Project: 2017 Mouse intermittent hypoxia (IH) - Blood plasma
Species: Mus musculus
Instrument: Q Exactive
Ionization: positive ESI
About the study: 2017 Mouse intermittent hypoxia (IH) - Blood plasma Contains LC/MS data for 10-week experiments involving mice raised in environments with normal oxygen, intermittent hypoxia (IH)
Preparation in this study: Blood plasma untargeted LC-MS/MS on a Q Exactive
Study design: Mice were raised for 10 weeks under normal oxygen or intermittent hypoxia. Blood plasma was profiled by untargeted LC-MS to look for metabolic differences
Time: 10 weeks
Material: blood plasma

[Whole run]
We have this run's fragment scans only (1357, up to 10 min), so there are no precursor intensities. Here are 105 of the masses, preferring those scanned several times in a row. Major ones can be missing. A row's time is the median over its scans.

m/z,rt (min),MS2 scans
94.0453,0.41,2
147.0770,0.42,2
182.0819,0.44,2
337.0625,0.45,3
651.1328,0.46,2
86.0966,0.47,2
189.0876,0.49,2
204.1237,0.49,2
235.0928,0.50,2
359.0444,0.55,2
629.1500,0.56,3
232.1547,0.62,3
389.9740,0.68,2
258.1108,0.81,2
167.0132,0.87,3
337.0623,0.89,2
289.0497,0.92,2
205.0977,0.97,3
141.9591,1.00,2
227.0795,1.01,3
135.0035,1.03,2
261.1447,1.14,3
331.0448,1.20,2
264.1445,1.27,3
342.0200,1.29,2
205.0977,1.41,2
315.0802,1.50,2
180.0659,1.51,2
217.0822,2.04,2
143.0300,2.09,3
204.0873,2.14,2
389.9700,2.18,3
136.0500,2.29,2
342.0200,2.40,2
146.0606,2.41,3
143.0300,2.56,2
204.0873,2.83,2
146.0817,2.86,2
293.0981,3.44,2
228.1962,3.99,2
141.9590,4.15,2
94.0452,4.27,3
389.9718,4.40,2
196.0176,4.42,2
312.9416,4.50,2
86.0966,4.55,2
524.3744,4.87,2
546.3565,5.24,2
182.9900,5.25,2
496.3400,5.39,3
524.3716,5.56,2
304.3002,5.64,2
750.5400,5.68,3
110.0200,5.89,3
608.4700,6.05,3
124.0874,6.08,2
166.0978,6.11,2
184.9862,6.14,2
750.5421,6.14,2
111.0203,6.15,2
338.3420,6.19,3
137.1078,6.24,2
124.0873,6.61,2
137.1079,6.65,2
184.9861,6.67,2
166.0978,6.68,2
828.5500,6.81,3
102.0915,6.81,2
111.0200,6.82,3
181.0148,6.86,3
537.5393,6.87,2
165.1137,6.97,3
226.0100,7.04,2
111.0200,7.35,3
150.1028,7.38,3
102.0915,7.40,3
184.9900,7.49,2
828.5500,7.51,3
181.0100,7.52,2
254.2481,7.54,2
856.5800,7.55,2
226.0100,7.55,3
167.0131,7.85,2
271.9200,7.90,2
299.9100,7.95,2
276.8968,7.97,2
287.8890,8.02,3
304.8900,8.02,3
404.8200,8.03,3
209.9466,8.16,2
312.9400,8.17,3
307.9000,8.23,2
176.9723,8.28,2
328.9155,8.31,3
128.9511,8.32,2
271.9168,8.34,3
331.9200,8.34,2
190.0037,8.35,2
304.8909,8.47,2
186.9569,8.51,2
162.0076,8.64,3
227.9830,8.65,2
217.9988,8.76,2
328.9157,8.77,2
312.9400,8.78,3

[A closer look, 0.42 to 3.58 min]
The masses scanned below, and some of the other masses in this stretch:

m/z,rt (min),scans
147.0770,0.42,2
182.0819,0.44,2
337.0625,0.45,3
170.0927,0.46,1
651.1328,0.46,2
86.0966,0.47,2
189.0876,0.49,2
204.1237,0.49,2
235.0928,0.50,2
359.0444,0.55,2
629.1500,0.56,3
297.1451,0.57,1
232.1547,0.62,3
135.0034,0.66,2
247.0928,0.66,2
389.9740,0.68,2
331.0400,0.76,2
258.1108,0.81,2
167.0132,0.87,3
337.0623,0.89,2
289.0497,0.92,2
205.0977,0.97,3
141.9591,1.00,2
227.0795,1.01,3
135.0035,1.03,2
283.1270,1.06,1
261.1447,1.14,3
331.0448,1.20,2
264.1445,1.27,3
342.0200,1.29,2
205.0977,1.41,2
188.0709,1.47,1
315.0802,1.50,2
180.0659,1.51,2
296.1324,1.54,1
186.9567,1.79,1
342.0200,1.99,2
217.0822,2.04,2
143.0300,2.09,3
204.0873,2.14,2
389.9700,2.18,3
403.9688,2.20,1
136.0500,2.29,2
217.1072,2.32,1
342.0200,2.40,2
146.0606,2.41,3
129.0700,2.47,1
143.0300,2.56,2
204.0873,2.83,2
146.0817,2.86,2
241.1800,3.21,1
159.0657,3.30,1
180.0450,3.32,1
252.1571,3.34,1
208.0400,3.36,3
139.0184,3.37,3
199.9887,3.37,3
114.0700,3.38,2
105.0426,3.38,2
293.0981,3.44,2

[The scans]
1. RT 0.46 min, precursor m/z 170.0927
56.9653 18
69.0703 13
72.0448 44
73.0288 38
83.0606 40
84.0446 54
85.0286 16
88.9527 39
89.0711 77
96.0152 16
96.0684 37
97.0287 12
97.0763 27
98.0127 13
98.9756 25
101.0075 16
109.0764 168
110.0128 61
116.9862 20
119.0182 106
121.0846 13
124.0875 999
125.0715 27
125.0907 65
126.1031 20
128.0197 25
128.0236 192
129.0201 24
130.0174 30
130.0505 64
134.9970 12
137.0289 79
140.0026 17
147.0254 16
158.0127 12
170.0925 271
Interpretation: Formula C7H11N3O2, ion [M+H]+. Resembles 1-Methyl-L-histidine (Cn1cnc(CC(N)C(=O)O)c1) but not peak for peak; possibly an isomer. The spectrum does not separate it from 3-methylhistidine (Cn1cncc1CC(N)C(=O)O).
Annotated peaks: 170.0925 = C7H12N3O2+ precursor; 125.0715 = C6H9N2O+ (CH3NO lost); 124.0875 = C6H10N3+ (CH2O2 lost); 109.0764 = C6H9N2+ (CH3NO2 lost); 97.0763 = C5H9N2+ (C2H3NO2 lost); 89.0711 = C3H9N2O+ (C4H3NO lost); 83.0606 = C4H7N2+ (C3H5NO2 lost); 72.0448 = C3H6NO+ (C4H6N2O lost)

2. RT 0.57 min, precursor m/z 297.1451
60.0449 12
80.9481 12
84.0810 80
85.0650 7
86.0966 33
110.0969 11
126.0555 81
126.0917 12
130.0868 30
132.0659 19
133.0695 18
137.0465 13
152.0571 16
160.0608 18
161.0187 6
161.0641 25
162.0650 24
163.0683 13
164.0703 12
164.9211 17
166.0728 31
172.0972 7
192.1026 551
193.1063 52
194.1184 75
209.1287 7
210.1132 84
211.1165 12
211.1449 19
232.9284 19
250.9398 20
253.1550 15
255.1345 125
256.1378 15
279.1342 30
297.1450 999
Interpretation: Ion C14H21N2O5+, likely [M+H]+ of C14H20N2O5; structure open. Estimated probability 0.84. Class: Carboxylic acids and derivatives.
Possible structures for C14H20N2O5 [M+H]+ (probability): CC(=O)NC(CCCCn1cc(O)c(=O)cc1C)C(=O)O (in silico): 10%; CC(=O)NC(CCCCn1ccc(=O)c(O)c1C)C(=O)O (in silico): 5%; CC(=O)NC(CCCCNCC(=O)c1ccco1)C(=O)O (in silico): 3%; something else: 82%
Annotated peaks: 297.1450 = C14H21N2O5+ precursor; 279.1342 = C14H19N2O4+ (H2O lost); 255.1345 = C12H19N2O4+ (C2H2O lost); 210.1132 = C11H16NO3+ (C3H5NO2 lost); 194.1184 = C11H16NO2+; 192.1026 = C11H14NO2+; 130.0868 = C6H12NO2+; 126.0555 = C6H8NO2+; 86.0966 = C5H12N+; 84.0810 = C5H10N+

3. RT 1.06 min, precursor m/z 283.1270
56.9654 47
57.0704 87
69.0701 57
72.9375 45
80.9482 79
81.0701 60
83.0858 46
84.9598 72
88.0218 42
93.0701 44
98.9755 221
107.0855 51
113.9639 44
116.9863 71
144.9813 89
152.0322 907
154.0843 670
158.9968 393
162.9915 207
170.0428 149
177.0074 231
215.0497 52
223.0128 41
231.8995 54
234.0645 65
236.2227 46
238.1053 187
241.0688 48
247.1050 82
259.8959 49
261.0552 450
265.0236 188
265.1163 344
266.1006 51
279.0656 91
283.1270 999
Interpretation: [M+Na]+ of C11H20N2O5; a weak lead is gamma-Glutamylleucine, CC(C)CC(NC(=O)CCC(N)C(=O)O)C(=O)O or something close to it. Estimated probability 0.50. Class: Carboxylic acids and derivatives.
Possible structures for C11H20N2O5 [M+Na]+ (probability): gamma-Glutamylleucine, CC(C)CC(NC(=O)CCC(N)C(=O)O)C(=O)O: 16%; 2-[[(4S)-4-amino-4-carboxybutanoyl]amino]hexanoic acid, CCCCC(NC(=O)CCC(N)C(=O)O)C(=O)O: 6%; gamma-Glu-Ile, CCC(C)C(NC(=O)CCC(N)C(=O)O)C(=O)O: 3%; something else: 75%
Annotated peaks: 283.1270 = C11H20N2NaO5+ precursor; 266.1006 = C11H17NNaO5+ (NH3 lost); 265.1163 = C11H18N2NaO4+ (H2O lost); 238.1053 = C10H17NNaO4+ (CH3NO lost); 170.0428 = C5H9NNaO4+; 154.0843 = C6H13NNaO2+; 152.0322 = C5H7NNaO3+; 107.0855 = C8H11+; 93.0701 = C7H9+; 83.0858 = C6H11+; 81.0701 = C6H9+; 69.0701 = C5H9+; 57.0704 = C4H9+

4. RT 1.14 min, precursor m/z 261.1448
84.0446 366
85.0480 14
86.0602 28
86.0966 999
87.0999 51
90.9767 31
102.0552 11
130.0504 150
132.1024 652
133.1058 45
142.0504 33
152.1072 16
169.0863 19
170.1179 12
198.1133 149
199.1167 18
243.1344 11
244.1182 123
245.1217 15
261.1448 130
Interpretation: Comes out with scan 3, and together they fit one molecule, C11H20N2O5, as [M+Na]+ there and [M+H]+ here. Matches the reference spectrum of gamma-Glutamylleucine. Formula C11H20N2O5, ion [M+H]+, structure CC(C)CC(N=C(O)CCC(N)C(=O)O)C(=O)O. Isomers are not excluded.
Annotated peaks: 261.1448 = C11H21N2O5+ precursor; 244.1182 = C11H18NO5+ (NH3 lost); 243.1344 = C11H19N2O4+ (H2O lost); 198.1133 = C10H16NO3+ (CH5NO2 lost); 170.1179 = C9H16NO2+ (C2H5NO3 lost); 169.0863 = C9H13O3+ (C2H8N2O2 lost); 152.1072 = C9H14NO+; 142.0504 = C6H8NO3+; 132.1024 = C6H14NO2+; 130.0504 = C5H8NO3+; 102.0552 = C4H8NO2+; 86.0966 = C5H12N+; 86.0602 = C4H8NO+; 84.0446 = C4H6NO+

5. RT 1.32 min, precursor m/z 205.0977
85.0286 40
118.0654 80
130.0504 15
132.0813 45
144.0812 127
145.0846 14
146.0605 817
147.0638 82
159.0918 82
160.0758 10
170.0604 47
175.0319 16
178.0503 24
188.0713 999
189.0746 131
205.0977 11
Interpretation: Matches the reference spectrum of Tryptophan. Formula C11H12N2O2, ion [M+H]+, structure NC(Cc1c[nH]c2ccccc12)C(=O)O. The isomer O=C(O)CNCc1c[nH]c2ccccc12 fits about as well.
Annotated peaks: 205.0977 = C11H13N2O2+ precursor; 188.0713 = C11H10NO2+ (NH3 lost); 170.0604 = C11H8NO+ (H2O + NH3 lost); 160.0758 = C10H10NO+ (CH3NO lost); 159.0918 = C10H11N2+ (CH2O2 lost); 146.0605 = C9H8NO+ (C2H5NO lost); 144.0812 = C10H10N+ (CH3NO2 lost); 132.0813 = C9H10N+ (C2H3NO2 lost); 118.0654 = C8H8N+ (C3H5NO2 lost)

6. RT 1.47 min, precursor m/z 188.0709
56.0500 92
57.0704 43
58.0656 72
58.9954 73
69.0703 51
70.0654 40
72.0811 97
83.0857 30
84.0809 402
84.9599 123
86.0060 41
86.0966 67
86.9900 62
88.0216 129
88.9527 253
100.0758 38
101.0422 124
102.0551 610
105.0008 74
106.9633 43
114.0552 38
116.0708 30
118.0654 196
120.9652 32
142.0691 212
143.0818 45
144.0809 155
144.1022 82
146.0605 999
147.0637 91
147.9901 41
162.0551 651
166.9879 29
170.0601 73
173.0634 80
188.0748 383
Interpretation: Comes out with scan 5, and together they fit one molecule, C11H12N2O2, as [M+H]+ there and [M+H-NH3]+ here. The ion is then C11H10NO2+.
Annotated peaks: 170.0601 = C11H8NO+ (H2O lost); 162.0551 = C9H8NO2+ (C2H2 lost); 146.0605 = C9H8NO+ (C2H2O lost); 144.0809 = C10H10N+ (CO2 lost); 118.0654 = C8H8N+ (C3H2O2 lost); 56.0500 = C3H6N+

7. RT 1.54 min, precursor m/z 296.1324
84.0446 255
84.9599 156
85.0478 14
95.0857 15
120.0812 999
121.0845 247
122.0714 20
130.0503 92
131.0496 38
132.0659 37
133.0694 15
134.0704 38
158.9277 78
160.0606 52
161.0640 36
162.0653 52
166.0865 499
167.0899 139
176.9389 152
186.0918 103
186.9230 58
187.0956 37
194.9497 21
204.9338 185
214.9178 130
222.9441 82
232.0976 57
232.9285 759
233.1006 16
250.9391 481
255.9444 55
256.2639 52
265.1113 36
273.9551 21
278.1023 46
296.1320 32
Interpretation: Small ions: 130.0503 C5H8NO3+, 120.0812 C8H10N+, 84.0446 C4H6NO+.

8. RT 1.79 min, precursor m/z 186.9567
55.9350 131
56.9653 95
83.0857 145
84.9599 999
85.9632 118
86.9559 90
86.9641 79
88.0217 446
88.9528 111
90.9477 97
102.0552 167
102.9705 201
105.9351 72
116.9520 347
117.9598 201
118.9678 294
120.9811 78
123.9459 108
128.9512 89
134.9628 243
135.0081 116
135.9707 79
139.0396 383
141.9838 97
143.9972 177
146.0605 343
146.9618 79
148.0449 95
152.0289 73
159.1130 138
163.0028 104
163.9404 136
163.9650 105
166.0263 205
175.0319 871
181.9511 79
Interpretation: No annotation.

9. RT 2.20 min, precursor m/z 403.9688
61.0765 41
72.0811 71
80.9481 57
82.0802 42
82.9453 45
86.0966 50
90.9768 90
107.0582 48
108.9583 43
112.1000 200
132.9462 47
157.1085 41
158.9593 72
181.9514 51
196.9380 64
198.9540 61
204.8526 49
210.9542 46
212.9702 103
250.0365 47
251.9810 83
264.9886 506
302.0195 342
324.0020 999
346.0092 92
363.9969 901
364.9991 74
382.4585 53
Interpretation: Losses from the precursor: HPO3 to 324.0020. Small ions: 86.0966 C5H12N+, 72.0811 C4H10N+.

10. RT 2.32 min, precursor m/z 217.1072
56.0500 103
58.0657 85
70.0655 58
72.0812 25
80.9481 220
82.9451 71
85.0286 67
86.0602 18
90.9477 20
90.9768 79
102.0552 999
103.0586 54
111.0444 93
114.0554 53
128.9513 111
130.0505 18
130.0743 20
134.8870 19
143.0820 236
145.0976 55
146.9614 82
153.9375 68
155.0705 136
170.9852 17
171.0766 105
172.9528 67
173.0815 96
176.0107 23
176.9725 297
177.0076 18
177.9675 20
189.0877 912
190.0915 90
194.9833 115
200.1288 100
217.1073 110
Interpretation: Best ion formula, uncertain: C10H17O5+. The call may need more than this one scan. Much of the strong signal is not assigned to this ion.

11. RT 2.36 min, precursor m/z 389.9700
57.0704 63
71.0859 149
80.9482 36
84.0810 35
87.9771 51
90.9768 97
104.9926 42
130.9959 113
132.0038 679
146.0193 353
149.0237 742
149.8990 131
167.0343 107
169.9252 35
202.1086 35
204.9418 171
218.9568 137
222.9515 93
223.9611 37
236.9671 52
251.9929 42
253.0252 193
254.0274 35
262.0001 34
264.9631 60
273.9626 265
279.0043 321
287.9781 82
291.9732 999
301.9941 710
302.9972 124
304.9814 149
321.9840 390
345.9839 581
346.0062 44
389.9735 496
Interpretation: Small ions: 71.0859 C5H11+, 57.0704 C4H9+.

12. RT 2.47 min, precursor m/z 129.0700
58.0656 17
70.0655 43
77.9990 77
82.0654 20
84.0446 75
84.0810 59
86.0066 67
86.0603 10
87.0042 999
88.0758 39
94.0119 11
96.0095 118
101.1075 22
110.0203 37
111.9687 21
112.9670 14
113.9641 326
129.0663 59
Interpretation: Unknown.

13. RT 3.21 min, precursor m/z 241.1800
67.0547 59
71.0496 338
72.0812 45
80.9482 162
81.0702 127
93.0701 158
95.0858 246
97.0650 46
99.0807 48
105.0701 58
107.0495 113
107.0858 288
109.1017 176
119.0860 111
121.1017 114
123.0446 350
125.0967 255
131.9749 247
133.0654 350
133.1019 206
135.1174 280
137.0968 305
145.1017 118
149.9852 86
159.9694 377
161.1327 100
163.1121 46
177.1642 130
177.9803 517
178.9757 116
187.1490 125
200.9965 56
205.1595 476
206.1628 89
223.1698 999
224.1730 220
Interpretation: Ion C14H25O3+, likely [M+H]+ of C14H24O3; structure open. Estimated probability 0.72.
Annotated peaks: 223.1698 = C14H23O2+ (H2O lost); 205.1595 = C14H21O+ (2 H2O lost); 187.1490 = C14H19+ (3 H2O lost); 177.1642 = C13H21+ (CH2O2 + H2O lost); 163.1121 = C11H15O+; 161.1327 = C12H17+; 145.1017 = C11H13+; 137.0968 = C9H13O+; 135.1174 = C10H15+; 125.0967 = C8H13O+; 123.0446 = C7H7O2+; 121.1017 = C9H13+; 119.0860 = C9H11+; 109.1017 = C8H13+; 107.0858 = C8H11+; 107.0495 = C7H7O+; 105.0701 = C8H9+; 99.0807 = C6H11O+; 97.0650 = C6H9O+; 95.0858 = C7H11+; 93.0701 = C7H9+; 81.0702 = C6H9+; 71.0496 = C4H7O+; 67.0547 = C5H7+

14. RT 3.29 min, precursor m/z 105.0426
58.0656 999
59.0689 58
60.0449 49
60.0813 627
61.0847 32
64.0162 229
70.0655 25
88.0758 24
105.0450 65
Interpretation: The ion is C4H6N2Na+. This ion alone may not settle the call.

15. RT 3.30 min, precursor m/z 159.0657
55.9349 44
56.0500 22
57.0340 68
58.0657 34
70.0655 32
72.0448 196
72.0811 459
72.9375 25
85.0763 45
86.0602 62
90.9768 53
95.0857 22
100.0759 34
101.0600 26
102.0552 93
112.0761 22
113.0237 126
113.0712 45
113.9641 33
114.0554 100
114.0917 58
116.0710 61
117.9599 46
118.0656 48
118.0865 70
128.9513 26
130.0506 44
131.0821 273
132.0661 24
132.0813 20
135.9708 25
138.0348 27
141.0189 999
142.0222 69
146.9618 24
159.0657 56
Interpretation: The ion is C7H11O4+. May be an in-source fragment. Much of the strong signal is not assigned to this ion.

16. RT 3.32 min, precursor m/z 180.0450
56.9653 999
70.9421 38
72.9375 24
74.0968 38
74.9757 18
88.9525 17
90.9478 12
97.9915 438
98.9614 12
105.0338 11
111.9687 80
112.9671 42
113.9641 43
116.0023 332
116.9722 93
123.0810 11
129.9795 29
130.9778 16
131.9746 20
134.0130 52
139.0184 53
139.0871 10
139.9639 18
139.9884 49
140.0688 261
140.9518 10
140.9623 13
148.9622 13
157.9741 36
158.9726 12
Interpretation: Probably not a sample metabolite as such: calcium adduct ion, CaC6H10N3O+. This scan alone may not settle the call. Estimated probability 0.92.

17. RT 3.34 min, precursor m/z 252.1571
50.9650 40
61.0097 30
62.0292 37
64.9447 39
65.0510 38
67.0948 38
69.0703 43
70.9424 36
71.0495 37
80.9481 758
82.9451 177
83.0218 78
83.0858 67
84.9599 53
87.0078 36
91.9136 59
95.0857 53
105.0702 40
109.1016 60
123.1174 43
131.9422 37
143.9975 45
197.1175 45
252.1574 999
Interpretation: The ion is C12H23NNaO3+. This ion alone may not settle the call.

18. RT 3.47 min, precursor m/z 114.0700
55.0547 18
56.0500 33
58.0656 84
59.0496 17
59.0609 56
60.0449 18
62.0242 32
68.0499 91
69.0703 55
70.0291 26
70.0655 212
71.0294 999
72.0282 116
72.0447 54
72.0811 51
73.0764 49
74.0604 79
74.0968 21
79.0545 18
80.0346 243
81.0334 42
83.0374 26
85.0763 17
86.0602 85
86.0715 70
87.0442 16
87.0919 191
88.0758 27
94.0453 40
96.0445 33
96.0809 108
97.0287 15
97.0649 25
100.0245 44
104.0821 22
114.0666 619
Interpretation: No confident match or formula.

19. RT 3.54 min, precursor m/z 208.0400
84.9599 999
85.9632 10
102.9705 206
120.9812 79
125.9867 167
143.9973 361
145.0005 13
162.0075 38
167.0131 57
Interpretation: Probably not a sample metabolite as such: calcium adduct ion, CaC7H10N3O2+. Estimated probability 0.80.

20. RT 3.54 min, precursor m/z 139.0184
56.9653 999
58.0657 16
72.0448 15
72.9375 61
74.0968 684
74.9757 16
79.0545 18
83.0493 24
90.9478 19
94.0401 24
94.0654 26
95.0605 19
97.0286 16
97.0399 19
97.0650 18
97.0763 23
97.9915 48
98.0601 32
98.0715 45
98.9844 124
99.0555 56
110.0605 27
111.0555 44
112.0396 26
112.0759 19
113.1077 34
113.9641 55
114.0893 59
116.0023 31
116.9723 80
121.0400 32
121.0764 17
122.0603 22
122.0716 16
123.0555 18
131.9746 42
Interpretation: Not annotated.

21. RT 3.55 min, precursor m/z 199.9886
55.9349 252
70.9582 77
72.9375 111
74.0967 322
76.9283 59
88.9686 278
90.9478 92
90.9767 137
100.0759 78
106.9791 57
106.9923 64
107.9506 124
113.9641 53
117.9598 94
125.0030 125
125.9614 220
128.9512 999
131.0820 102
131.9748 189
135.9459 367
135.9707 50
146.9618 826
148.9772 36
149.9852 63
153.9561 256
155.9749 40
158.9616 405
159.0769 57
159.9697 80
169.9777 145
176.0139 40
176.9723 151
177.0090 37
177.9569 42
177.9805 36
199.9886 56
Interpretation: Reads as inorganic or metal-containing ion. Estimated probability 0.80.

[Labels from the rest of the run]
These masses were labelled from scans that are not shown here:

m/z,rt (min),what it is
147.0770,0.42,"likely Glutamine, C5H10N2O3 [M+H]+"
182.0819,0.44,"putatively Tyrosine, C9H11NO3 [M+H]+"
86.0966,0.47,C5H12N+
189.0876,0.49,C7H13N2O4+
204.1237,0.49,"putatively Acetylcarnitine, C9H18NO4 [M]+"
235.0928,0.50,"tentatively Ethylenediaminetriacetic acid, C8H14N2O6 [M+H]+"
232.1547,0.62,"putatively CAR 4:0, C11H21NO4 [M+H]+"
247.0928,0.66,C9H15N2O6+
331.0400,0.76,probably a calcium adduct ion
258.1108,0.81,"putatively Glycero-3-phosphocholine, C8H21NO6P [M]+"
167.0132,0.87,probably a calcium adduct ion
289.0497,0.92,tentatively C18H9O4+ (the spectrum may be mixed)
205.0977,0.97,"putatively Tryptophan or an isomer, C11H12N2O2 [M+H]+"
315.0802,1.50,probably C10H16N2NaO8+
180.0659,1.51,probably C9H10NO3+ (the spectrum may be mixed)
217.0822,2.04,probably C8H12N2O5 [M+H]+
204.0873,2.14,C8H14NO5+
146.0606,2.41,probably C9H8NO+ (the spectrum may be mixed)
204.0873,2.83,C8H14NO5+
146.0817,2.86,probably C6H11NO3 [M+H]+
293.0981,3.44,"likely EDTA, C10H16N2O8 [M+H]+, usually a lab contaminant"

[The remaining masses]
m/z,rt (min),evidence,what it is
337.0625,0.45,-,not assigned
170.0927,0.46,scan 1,"tentatively 1-Methyl-L-histidine or an isomer, C7H11N3O2 [M+H]+"
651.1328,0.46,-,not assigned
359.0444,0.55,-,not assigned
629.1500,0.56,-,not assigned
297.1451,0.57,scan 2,probably C14H20N2O5 [M+H]+
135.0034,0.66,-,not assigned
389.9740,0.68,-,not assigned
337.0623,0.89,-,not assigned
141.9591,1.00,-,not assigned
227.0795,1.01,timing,probably [M+Na]+ of the molecule that gives 205.0977 (putatively Tryptophan or an isomer)
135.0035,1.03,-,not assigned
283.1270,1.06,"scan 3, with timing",probably [M+Na]+ of the molecule that gives 261.1447 (putatively gamma-Glutamylleucine or an isomer)
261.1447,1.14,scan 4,"putatively gamma-Glutamylleucine or an isomer, C11H20N2O5 [M+H]+"
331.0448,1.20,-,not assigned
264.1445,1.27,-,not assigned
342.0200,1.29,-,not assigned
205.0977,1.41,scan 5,"putatively Tryptophan or an isomer, C11H12N2O2 [M+H]+"
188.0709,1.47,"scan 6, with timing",probably [M+H-NH3]+ of the molecule that gives 205.0977 (putatively Tryptophan or an isomer)
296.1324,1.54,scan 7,not assigned
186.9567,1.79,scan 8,not assigned
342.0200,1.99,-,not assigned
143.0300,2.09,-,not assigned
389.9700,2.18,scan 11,not assigned
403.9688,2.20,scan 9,not assigned
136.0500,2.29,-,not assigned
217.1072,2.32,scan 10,tentatively C10H17O5+ (the spectrum may be mixed)
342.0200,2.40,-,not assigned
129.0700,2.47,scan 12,not assigned
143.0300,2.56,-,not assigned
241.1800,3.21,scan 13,probably C14H24O3 [M+H]+
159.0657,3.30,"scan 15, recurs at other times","probably C7H11O4+ (the spectrum may be mixed) (perhaps background, or a peak's tail)"
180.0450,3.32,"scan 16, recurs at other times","probably a calcium adduct ion (perhaps background, or a peak's tail)"
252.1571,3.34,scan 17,probably C12H23NNaO3+
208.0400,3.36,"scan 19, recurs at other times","probably a calcium adduct ion (perhaps background, or a peak's tail)"
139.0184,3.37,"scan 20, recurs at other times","not assigned (perhaps background, or a peak's tail)"
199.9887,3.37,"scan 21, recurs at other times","probably an inorganic or metal-containing ion (perhaps background, or a peak's tail)"
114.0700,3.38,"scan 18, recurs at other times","not assigned (perhaps background, or a peak's tail)"
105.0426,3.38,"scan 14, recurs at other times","probably C4H6N2Na+ (perhaps background, or a peak's tail)"

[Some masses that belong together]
- At 0.97 min, 2 masses probably come from one molecule, putatively Tryptophan or an isomer (C11H12N2O2): 205.0977 [M+H]+ and 227.0795 [M+Na]+.
- At 1.14 min, 2 masses probably come from one molecule, putatively gamma-Glutamylleucine or an isomer (C11H20N2O5): 261.1447 [M+H]+ and 283.1270 [M+Na]+.
- At 1.41 min, 2 masses probably come from one molecule, putatively Tryptophan or an isomer (C11H12N2O2): 205.0977 [M+H]+ and 188.0709 [M+H-NH3]+.